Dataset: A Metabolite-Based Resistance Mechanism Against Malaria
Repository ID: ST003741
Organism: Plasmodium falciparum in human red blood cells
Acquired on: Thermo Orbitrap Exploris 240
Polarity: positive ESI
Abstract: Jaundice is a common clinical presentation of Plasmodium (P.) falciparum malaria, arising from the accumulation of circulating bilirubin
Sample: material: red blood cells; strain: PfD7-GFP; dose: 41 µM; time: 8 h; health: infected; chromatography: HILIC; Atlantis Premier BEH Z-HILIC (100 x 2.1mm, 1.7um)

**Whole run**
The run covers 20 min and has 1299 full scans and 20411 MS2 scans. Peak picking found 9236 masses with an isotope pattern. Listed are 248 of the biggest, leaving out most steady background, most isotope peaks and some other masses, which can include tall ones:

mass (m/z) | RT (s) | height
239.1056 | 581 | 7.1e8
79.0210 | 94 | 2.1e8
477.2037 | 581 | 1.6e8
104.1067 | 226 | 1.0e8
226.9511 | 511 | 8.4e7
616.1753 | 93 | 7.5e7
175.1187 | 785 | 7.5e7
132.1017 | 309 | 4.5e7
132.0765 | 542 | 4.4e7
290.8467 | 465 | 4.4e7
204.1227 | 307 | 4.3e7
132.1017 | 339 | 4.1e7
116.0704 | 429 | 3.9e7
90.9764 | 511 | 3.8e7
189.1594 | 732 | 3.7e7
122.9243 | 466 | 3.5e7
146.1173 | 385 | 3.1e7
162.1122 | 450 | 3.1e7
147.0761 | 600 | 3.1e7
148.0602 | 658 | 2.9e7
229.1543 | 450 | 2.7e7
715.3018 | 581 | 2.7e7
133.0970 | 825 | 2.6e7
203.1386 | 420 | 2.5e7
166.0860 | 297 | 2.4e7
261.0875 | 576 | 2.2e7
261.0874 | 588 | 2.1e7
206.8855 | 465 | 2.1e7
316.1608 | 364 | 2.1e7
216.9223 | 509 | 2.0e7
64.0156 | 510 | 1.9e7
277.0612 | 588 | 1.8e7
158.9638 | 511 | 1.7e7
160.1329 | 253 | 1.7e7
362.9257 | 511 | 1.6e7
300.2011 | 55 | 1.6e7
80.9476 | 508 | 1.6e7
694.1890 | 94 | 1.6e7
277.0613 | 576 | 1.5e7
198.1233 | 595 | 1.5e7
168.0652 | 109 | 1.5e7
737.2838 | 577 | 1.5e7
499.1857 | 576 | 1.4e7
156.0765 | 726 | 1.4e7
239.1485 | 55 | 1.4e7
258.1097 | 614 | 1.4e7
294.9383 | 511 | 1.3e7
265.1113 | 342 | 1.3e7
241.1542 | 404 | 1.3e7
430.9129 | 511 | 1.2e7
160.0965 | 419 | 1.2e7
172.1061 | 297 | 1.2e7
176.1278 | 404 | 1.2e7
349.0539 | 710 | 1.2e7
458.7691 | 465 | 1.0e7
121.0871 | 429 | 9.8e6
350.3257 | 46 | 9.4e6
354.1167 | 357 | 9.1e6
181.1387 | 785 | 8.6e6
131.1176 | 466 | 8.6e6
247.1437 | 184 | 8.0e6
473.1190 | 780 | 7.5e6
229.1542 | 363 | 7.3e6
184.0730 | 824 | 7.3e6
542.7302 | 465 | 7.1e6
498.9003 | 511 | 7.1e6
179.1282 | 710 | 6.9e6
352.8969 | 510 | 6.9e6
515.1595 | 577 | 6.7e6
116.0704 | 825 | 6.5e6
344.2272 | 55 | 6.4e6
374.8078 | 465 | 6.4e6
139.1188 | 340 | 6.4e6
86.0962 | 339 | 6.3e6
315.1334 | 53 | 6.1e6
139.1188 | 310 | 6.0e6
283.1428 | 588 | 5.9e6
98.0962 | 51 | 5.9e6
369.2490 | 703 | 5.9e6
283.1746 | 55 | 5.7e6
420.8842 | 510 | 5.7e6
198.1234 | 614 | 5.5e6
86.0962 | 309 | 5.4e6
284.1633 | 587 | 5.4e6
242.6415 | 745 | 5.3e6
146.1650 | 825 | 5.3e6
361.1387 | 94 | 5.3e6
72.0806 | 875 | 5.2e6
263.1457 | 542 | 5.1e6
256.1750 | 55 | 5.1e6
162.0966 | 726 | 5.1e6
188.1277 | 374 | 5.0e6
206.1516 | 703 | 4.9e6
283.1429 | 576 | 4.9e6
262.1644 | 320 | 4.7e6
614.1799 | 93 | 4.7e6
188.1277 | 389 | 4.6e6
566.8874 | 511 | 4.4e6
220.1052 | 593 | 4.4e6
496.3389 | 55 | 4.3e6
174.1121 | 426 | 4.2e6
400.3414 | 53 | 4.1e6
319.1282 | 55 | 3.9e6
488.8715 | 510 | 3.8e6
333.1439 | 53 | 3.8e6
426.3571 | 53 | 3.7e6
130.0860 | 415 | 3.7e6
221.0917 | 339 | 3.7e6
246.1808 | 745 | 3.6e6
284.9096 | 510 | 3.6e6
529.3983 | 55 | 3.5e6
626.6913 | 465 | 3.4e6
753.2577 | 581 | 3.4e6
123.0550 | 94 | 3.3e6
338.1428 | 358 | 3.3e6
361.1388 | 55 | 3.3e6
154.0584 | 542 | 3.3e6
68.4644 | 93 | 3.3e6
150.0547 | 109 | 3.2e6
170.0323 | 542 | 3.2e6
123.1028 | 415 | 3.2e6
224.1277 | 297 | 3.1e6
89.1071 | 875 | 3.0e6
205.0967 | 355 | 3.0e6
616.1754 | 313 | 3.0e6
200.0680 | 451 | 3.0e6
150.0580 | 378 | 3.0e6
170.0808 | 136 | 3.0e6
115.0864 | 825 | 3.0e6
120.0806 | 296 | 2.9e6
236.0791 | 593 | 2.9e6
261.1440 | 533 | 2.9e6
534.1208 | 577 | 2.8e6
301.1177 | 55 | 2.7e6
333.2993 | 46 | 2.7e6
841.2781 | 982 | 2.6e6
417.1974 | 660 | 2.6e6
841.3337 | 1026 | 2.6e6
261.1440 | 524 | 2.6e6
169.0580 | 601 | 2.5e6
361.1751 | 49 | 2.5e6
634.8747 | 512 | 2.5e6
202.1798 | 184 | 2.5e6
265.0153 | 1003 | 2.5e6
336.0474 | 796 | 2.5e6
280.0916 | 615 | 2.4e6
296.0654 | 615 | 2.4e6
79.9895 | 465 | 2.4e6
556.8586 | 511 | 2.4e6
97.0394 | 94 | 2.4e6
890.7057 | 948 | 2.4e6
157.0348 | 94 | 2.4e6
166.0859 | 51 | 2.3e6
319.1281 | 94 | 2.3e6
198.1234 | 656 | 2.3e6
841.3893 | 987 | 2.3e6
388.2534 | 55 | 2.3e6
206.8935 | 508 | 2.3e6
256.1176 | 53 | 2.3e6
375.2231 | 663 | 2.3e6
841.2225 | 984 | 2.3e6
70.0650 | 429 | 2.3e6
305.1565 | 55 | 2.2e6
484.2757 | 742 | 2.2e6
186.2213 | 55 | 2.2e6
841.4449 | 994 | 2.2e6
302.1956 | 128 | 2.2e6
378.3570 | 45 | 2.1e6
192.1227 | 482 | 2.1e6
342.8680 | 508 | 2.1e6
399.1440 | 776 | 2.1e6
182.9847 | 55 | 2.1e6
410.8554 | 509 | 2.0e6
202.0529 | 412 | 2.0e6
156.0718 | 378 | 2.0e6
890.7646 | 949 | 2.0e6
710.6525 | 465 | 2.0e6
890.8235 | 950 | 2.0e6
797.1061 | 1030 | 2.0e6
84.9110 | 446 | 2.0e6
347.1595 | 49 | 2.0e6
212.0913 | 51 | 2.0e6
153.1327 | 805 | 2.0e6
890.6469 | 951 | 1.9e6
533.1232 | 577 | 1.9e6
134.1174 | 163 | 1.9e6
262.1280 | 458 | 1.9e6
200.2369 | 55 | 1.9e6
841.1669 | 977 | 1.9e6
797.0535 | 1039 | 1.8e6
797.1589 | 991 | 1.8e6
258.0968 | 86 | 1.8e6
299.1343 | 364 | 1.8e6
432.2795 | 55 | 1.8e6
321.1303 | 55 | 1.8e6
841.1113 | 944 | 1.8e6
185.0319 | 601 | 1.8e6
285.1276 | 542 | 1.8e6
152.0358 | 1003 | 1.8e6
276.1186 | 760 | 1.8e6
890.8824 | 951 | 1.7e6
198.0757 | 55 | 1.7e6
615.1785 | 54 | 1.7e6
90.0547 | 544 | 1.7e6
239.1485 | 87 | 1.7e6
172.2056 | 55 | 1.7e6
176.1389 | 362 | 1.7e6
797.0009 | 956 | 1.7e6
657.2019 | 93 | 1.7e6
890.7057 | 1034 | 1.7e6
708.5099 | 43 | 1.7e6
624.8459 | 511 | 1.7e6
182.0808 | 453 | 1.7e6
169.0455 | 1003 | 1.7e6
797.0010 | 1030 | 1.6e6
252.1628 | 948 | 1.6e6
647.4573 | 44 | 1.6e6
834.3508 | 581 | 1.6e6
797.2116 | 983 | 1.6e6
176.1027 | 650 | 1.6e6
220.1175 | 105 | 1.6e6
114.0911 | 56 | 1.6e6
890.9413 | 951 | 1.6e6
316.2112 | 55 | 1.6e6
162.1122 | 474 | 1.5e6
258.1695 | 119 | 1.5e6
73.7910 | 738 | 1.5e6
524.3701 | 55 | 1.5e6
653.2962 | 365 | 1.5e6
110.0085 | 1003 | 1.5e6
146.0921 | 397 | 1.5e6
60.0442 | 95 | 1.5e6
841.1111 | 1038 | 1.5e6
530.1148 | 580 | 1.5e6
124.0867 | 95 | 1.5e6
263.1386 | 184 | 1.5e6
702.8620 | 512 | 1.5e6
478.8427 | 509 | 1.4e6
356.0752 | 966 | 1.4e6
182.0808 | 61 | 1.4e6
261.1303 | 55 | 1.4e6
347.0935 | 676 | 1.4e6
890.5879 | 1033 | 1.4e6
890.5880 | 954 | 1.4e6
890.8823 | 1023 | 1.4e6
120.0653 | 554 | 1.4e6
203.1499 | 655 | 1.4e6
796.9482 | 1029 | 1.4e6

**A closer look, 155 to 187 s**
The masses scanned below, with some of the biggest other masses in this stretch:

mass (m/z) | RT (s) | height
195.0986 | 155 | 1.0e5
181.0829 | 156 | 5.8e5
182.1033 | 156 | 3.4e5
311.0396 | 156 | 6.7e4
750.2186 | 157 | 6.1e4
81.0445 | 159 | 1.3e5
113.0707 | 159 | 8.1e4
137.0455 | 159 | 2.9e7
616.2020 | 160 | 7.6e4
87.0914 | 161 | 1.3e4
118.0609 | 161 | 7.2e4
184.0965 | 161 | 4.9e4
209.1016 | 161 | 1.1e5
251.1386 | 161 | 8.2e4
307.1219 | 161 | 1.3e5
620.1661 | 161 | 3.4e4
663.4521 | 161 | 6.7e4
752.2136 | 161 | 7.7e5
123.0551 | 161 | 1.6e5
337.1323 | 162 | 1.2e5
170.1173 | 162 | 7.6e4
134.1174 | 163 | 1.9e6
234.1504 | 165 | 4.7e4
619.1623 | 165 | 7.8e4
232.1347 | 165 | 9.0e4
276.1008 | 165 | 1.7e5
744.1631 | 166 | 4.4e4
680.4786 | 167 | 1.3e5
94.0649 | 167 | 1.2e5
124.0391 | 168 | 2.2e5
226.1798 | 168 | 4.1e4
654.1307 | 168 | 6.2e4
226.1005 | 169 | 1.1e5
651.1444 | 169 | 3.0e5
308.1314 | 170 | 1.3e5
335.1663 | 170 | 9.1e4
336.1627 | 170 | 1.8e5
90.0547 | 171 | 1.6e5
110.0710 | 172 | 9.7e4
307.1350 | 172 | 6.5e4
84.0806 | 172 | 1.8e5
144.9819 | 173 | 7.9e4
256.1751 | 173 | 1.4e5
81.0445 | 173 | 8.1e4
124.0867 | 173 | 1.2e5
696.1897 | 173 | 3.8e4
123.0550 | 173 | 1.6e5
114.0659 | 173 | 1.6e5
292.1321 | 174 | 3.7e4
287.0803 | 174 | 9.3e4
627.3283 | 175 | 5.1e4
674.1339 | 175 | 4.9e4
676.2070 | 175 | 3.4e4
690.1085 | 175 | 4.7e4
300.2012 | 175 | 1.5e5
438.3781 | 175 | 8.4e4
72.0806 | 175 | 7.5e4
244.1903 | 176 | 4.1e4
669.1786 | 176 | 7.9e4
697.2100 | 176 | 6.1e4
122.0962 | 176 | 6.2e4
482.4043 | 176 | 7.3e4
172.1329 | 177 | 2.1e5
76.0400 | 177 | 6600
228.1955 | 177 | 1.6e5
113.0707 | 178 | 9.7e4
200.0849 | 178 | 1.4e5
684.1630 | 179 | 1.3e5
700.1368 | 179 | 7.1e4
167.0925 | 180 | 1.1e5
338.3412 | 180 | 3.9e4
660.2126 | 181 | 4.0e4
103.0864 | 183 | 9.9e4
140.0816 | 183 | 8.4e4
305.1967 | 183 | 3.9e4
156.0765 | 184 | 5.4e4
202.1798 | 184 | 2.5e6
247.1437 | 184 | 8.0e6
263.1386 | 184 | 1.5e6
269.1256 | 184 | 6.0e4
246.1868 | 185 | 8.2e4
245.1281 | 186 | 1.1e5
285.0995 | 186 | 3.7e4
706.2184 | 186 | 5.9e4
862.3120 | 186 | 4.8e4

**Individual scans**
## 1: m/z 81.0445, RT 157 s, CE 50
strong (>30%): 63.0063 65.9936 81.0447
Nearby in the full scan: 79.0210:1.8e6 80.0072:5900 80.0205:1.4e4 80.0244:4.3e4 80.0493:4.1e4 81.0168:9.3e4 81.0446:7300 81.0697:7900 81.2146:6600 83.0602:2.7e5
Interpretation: Ion formula C4H5N2+; adduct and structure open. This scan alone may not settle the call. The spectrum may be mixed.

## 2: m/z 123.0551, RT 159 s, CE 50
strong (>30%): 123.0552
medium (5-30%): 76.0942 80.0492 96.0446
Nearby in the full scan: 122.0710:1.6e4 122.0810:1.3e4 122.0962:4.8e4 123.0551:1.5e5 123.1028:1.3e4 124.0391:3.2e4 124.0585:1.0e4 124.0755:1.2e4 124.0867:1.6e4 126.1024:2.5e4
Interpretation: [M+H]+ of C6H6N2O; best candidate, uncertain: Nicotinamide, NC(=O)c1cccnc1.
Peaks: 80.0492: C5H6N+ loss of HNCO | 96.0446: C5H6NO+ loss of HCN | 123.0552: C6H7N2O+ (precursor)
Candidates for C6H6N2O [M+H]+, with the chance of each: 51% Nicotinamide, NC(=O)c1cccnc1 | 18% Isonicotinamide, NC(=O)c1ccncc1 | 31% other

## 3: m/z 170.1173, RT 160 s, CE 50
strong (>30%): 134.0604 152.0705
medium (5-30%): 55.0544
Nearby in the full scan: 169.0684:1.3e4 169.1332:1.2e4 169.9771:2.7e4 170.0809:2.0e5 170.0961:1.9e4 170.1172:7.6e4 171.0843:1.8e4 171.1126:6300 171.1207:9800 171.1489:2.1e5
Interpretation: Tentative composition C9H16NO2+. This scan alone may not settle the call. Much of the strong signal is not assigned to this ion. The spectrum may be mixed.

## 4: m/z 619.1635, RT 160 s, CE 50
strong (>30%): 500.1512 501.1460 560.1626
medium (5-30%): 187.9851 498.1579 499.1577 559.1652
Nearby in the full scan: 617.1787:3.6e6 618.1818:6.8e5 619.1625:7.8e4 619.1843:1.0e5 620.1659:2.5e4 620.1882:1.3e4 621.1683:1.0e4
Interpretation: Formula candidates: C23H32N4O14P+, score 0.15. The spectrum may be mixed.

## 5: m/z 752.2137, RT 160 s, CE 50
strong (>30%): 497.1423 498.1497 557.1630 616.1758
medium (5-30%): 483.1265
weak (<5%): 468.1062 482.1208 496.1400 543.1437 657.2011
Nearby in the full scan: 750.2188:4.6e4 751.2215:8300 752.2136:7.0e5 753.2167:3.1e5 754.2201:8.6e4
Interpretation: Formula candidates: C32H38N3O18+, score 0.56. If right, neutral C32H37N3O18, [M+H]+. Under C32H38N3O18+: peaks explained: 616.1758 C28H30N3O13+, 498.1497 C24H24N3O9+.

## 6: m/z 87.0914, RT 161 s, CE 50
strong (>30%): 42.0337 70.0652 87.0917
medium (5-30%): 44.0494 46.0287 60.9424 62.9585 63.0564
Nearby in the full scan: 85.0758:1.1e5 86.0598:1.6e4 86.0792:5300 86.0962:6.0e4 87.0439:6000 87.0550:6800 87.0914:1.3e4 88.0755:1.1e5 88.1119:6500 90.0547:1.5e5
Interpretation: Ion C4H11N2+, likely [M+H]+ of C4H10N2; structure open.
Peaks: 42.0337: C2H4N+ loss of C2H7N | 44.0494: C2H6N+ loss of C2H5N | 70.0652: C4H8N+ loss of NH3 | 87.0917: C4H11N2+ (precursor)
Candidates for C4H10N2 [M+H]+, with the chance of each: 8% N'-ethylethene-1,2-diamine, CCNC=CN | 8% Piperazine, C1CNCCN1 | 4% N'-ethylethanimidamide, CCN=C(C)N | 80% other

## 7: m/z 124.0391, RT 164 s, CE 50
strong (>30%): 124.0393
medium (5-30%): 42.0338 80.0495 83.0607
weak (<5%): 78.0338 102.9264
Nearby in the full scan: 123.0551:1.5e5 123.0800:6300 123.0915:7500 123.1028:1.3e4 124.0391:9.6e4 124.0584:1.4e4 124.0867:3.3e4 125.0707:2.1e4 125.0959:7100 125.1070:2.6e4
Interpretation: Ion formula C6H6NO2+; adduct and structure open. May be an in-source fragment.
Peaks: 42.0338: C2H4N+ loss of C4H2O2 | 78.0338: C5H4N+ loss of CH2O2 | 80.0495: C5H6N+ loss of CO2 | 124.0393: C6H6NO2+ (precursor)

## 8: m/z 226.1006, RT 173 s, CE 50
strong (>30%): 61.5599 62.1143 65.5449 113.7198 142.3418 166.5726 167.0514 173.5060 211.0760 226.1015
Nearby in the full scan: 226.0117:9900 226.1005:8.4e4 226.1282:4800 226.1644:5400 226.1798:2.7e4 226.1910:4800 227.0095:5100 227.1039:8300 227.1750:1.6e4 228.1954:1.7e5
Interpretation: Ion formula C10H16N3OS+; adduct and structure open. This scan alone may not settle the call. Much of the strong signal is not assigned to this ion.

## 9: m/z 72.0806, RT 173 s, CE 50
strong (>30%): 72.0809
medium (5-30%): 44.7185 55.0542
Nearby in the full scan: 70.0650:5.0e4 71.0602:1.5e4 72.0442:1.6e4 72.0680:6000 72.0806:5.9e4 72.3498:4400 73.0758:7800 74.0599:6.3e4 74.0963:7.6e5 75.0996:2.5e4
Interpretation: Ion formula C4H10N+; adduct and structure open. This scan alone may not settle the call.
Peaks: 55.0542: C4H7+ loss of NH3 | 72.0809: C4H10N+ (precursor)

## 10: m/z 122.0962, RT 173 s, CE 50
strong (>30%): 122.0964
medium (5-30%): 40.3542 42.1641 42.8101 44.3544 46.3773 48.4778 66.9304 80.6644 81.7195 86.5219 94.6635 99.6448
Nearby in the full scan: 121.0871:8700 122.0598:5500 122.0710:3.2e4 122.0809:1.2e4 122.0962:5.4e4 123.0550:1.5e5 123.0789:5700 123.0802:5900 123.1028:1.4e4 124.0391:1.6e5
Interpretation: Tentative composition C8H12N+. Another ion of the same compound would help confirm this.

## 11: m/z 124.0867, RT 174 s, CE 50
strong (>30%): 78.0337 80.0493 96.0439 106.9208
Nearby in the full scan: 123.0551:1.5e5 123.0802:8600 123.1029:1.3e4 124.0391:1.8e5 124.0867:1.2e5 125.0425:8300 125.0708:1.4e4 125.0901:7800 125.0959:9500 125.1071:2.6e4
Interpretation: Ion C6H10N3+, likely [M+H]+ of C6H9N3; structure open. The spectrum may be mixed.
Peaks: 78.0337: C5H4N+ loss of CH6N2 | 80.0493: C5H6N+ loss of CH4N2

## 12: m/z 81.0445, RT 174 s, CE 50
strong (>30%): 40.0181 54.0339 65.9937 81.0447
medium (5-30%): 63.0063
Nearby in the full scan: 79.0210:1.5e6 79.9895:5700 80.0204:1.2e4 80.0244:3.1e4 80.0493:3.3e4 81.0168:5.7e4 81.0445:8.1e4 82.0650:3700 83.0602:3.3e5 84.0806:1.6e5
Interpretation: Ion formula C4H5N2+; adduct and structure open.
Peaks: 40.0181: C2H2N+ loss of C2H3N | 54.0339: C3H4N+ loss of HCN | 81.0447: C4H5N2+ (precursor)

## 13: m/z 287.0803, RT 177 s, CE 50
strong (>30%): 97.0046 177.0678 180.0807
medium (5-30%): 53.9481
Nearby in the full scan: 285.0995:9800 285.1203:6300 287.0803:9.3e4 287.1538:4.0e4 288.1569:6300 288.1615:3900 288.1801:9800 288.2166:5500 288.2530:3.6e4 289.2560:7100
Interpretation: Tentative composition C9H21O6P2+. This scan alone may not settle the call. Much of the strong signal is not assigned to this ion.

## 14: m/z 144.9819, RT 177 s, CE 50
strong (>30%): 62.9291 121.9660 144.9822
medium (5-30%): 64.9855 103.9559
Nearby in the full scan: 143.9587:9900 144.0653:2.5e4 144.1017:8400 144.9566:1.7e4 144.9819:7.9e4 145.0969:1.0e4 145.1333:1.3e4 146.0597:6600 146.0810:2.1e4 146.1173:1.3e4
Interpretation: Likely inorganic or metal-containing ion.

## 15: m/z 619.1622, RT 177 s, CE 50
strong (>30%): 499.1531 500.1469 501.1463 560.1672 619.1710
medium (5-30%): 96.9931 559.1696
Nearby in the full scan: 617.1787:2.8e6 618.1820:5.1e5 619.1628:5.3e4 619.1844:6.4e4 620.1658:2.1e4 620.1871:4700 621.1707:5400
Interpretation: Formula candidates: C32H26F3N4O4S+, score 0.95. If right, neutral C32H25F3N4O4S, [M+H]+. The spectrum may be mixed.

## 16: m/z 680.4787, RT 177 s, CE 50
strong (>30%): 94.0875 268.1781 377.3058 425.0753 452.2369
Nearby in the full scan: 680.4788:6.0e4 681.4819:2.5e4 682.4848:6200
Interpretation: Tentative composition C42H67NO4P+. Another ion of the same compound would help confirm this.

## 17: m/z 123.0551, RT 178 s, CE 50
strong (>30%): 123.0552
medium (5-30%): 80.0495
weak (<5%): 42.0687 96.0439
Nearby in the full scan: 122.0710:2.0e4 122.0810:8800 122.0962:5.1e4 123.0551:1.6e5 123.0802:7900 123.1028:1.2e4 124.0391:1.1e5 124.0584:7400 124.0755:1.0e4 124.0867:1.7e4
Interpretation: Tentatively Nicotinamide, NC(=O)c1cccnc1 or a related isomer (C6H6N2O, [M+H]+).
Peaks: 80.0495: C5H6N+ loss of HNCO | 96.0439: C5H6NO+ loss of HCN | 123.0552: C6H7N2O+ (precursor)
Candidates for C6H6N2O [M+H]+, with the chance of each: 49% Nicotinamide, NC(=O)c1cccnc1 | 18% Isonicotinamide, NC(=O)c1ccncc1 | 3% 4H-pyrrolo[1,2-e][1,2,5]oxadiazine, C1=NOc2cccn2C1 | 30% other

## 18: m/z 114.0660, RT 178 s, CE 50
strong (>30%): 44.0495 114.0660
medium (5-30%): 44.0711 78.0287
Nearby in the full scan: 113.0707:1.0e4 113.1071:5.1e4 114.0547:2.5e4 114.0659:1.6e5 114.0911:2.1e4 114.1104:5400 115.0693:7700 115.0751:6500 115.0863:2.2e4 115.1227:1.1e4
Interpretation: Ion C4H8N3O+, likely [M+H]+ of C4H7N3O; structure open.
Peaks: 44.0495: C2H6N+ loss of C2H2N2O | 114.0660: C4H8N3O+ (precursor)
Candidates for C4H7N3O [M+H]+, with the chance of each: 37% Creatinine, CN1CC(=O)NC1=N | 63% other

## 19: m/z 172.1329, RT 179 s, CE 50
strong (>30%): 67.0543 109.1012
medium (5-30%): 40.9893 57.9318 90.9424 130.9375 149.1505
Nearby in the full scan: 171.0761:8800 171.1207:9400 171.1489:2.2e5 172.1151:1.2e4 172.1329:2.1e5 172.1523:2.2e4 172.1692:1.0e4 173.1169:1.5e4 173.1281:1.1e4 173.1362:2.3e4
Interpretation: Ion formula C9H18NO2+; adduct and structure open.
Peaks: 67.0543: C5H7+ loss of C4H11NO2 | 109.1012: C8H13+ loss of CH5NO2

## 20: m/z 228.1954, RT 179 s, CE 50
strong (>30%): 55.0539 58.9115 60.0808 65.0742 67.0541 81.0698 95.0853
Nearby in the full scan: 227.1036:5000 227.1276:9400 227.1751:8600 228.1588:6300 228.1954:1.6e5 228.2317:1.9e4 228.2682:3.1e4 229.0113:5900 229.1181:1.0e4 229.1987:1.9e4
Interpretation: Ion formula C13H26NO2+; adduct and structure open.
Peaks: 55.0539: C4H7+ loss of C9H19NO2 | 67.0541: C5H7+ loss of C8H19NO2 | 81.0698: C6H9+ loss of C7H17NO2 | 95.0853: C7H11+ loss of C6H15NO2

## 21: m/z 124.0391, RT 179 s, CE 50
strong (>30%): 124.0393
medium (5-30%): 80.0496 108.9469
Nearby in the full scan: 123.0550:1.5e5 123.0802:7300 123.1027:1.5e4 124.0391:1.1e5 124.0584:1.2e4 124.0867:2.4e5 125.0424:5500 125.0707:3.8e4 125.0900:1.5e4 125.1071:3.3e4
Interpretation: [M+H]+ of C6H5NO2, probably nicotinic acid, O=C(O)c1cccnc1. Likely class: Pyridines and derivatives. This scan alone may not settle the call. The spectrum may be mixed.
Peaks: 80.0496: C5H6N+ loss of CO2 | 124.0393: C6H6NO2+ (precursor)
Candidates for C6H5NO2 [M+H]+, with the chance of each: 71% nicotinic acid, O=C(O)c1cccnc1 | 9% Isonicotinic acid, O=C(O)c1ccncc1 | 20% other

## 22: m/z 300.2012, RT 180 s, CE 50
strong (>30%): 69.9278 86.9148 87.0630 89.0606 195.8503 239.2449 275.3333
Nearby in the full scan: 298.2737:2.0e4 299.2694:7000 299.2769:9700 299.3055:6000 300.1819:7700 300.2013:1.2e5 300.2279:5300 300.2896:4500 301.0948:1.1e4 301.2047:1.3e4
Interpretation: Tentative composition C12H30NO7+. Another ion of the same compound would help confirm this. Much of the strong signal is not assigned to this ion.

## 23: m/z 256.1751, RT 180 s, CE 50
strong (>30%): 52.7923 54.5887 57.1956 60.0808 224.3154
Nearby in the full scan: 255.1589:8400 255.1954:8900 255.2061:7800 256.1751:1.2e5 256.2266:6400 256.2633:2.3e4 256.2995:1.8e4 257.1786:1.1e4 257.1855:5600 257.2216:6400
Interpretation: Ion formula C10H26NO6+; adduct and structure open. Another ion of the same compound would help confirm this. Much of the strong signal is not assigned to this ion.

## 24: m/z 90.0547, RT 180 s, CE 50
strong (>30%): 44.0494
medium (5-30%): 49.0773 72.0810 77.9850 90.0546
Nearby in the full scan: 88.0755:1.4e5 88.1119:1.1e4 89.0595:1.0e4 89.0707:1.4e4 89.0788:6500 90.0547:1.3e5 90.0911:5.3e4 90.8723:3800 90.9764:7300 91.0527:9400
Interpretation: Ion C3H8NO2+, likely [M+H]+ of C3H7NO2; structure open.
Peaks: 44.0494: C2H6N+ loss of CH2O2 | 90.0546: C3H8NO2+ (precursor)
Candidates for C3H7NO2 [M+H]+, with the chance of each: 34% Sarcosine, CNCC(=O)O | 66% other

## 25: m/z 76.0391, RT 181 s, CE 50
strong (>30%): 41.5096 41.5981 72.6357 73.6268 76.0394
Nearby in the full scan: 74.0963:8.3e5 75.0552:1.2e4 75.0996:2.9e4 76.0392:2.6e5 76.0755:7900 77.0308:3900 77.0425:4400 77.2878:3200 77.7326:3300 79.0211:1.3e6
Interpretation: Tentative composition C2H6NO2+. This scan alone may not settle the call. Much of the strong signal is not assigned to this ion.

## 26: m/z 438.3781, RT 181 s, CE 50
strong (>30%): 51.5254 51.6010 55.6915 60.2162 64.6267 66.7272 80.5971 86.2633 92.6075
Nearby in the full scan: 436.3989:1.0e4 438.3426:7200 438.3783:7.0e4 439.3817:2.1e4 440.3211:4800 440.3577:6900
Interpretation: Tentative composition C23H52NO6+. This scan alone may not settle the call. Much of the strong signal is not assigned to this ion.

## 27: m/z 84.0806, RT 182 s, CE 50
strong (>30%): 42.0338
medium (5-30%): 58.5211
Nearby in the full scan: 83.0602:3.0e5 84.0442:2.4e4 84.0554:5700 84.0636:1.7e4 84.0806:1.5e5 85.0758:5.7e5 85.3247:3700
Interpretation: Ion formula C5H10N+; adduct and structure open. This scan alone may not settle the call.
Peaks: 42.0338: C2H4N+ loss of C3H6

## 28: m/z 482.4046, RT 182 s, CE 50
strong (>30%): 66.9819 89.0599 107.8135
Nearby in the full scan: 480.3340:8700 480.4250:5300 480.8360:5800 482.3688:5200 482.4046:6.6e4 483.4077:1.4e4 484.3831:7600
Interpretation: Tentative composition C25H56NO7+. This scan alone may not settle the call. Much of the strong signal is not assigned to this ion.

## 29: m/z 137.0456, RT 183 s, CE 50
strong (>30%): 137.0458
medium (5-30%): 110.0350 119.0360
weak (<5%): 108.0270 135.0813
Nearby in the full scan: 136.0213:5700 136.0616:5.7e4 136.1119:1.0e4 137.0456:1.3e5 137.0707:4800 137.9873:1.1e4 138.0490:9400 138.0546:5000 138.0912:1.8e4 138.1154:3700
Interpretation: Ion C5H5N4O+, likely [M+H]+ of C5H4N4O; structure open.
Peaks: 110.0350: C4H4N3O+ loss of HCN | 119.0360: C5H3N4+ loss of H2O | 137.0458: C5H5N4O+ (precursor)
Candidates for C5H4N4O [M+H]+, with the chance of each: 43% Allopurinol, Oc1ncnc2n[nH]cc12 | 7% Hypoxanthine, Oc1ncnc2nc[nH]c12 | 50% other

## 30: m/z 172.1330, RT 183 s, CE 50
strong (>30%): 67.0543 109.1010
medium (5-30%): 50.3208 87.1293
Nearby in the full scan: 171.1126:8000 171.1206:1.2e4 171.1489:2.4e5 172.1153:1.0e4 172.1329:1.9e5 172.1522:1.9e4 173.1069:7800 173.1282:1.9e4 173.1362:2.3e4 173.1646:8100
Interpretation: Ion formula C9H18NO2+; adduct and structure open.
Peaks: 67.0543: C5H7+ loss of C4H11NO2 | 109.1010: C8H13+ loss of CH5NO2

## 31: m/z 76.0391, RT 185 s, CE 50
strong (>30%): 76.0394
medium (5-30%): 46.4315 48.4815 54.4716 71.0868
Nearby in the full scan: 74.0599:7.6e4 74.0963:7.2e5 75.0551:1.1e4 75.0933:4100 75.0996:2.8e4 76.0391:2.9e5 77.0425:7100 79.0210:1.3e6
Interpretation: Tentative composition C2H6NO2+. This scan alone may not settle the call.

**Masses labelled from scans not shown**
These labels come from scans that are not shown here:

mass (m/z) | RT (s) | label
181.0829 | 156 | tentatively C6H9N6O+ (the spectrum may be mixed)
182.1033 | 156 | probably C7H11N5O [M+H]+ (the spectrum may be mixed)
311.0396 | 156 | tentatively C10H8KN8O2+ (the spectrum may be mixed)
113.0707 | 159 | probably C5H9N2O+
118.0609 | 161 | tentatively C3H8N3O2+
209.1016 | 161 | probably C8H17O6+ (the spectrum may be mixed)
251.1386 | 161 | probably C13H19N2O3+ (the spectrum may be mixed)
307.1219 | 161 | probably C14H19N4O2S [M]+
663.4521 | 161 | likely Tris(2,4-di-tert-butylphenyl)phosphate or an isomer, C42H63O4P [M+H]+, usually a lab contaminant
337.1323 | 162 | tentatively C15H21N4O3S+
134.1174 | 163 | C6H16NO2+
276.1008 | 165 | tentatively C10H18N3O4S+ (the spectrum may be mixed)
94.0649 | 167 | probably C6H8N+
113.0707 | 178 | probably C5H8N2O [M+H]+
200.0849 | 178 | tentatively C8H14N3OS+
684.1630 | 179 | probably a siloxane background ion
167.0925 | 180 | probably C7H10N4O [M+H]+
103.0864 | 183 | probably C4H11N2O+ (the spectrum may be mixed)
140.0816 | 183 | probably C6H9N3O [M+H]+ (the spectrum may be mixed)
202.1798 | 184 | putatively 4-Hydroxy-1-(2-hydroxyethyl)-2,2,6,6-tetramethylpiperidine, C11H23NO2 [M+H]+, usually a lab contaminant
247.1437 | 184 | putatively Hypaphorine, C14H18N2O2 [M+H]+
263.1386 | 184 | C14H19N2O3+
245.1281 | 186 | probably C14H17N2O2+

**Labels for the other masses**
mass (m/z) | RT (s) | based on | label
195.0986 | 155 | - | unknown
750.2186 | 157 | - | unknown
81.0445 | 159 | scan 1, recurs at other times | probably C4H5N2+ (the spectrum may be mixed) (perhaps background, or a peak's tail)
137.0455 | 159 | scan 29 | probably C5H4N4O [M+H]+
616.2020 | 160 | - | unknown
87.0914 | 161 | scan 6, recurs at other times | probably C4H10N2 [M+H]+ (perhaps background, or a peak's tail)
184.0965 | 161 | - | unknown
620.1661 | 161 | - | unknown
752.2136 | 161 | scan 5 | unknown
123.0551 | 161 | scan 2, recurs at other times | tentatively Nicotinamide, C6H6N2O [M+H]+ (perhaps background, or a peak's tail)
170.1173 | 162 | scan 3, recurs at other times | tentatively C9H16NO2+ (the spectrum may be mixed) (perhaps background, or a peak's tail)
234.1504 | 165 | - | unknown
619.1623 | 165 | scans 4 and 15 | unknown
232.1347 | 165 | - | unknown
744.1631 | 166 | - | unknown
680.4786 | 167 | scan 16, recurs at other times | tentatively C42H67NO4P+ (perhaps background, or a peak's tail)
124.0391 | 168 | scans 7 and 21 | likely nicotinic acid, C6H5NO2 [M+H]+ (the spectrum may be mixed)
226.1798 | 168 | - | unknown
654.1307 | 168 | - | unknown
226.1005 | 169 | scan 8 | probably C10H16N3OS+ (the spectrum may be mixed)
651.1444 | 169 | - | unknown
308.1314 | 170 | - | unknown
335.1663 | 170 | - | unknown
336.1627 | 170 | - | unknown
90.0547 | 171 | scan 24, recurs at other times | probably C3H7NO2 [M+H]+ (perhaps background, or a peak's tail)
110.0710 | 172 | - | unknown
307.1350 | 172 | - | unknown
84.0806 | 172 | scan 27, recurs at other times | probably C5H10N+ (perhaps background, or a peak's tail)
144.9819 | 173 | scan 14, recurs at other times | probably an inorganic or metal-containing ion (perhaps background, or a peak's tail)
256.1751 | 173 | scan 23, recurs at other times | probably C10H26NO6+ (the spectrum may be mixed) (perhaps background, or a peak's tail)
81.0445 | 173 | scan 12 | C4H5N2+
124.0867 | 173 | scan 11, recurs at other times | probably C6H9N3 [M+H]+ (the spectrum may be mixed) (perhaps background, or a peak's tail)
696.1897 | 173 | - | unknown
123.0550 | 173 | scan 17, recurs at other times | tentatively Nicotinamide or an isomer, C6H6N2O [M+H]+ (perhaps background, or a peak's tail)
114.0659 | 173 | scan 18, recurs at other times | probably C4H7N3O [M+H]+ (perhaps background, or a peak's tail)
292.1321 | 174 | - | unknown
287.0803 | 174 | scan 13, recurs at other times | tentatively C9H21O6P2+ (the spectrum may be mixed) (perhaps background, or a peak's tail)
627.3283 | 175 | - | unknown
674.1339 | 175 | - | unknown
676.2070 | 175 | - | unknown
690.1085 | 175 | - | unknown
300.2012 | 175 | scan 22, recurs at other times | tentatively C12H30NO7+ (the spectrum may be mixed) (perhaps background, or a peak's tail)
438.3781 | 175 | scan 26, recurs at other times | tentatively C23H52NO6+ (the spectrum may be mixed) (perhaps background, or a peak's tail)
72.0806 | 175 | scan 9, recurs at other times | probably C4H10N+ (perhaps background, or a peak's tail)
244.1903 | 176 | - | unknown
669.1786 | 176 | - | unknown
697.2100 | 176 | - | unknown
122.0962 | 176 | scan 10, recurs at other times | tentatively C8H12N+ (perhaps background, or a peak's tail)
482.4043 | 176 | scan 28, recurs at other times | tentatively C25H56NO7+ (the spectrum may be mixed) (perhaps background, or a peak's tail)
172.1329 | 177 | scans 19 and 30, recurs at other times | C9H18NO2+ (perhaps background, or a peak's tail)
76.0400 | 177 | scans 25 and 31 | tentatively C2H6NO2+ (the spectrum may be mixed)
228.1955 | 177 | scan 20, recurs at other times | C13H26NO2+ (perhaps background, or a peak's tail)
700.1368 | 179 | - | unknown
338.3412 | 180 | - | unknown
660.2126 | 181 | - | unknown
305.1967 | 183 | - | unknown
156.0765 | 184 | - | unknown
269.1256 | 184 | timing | probably [M+Na]+ of the molecule that gives 247.1437 (putatively Hypaphorine)
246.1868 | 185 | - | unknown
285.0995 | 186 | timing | probably [M+K]+ of the molecule that gives 247.1437 (putatively Hypaphorine)
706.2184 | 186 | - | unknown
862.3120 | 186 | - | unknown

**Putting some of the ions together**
- At 184 s, 3 masses probably come from one molecule, putatively Hypaphorine (C14H18N2O2): 247.1437 [M+H]+, 269.1256 [M+Na]+ and 285.0995 [M+K]+.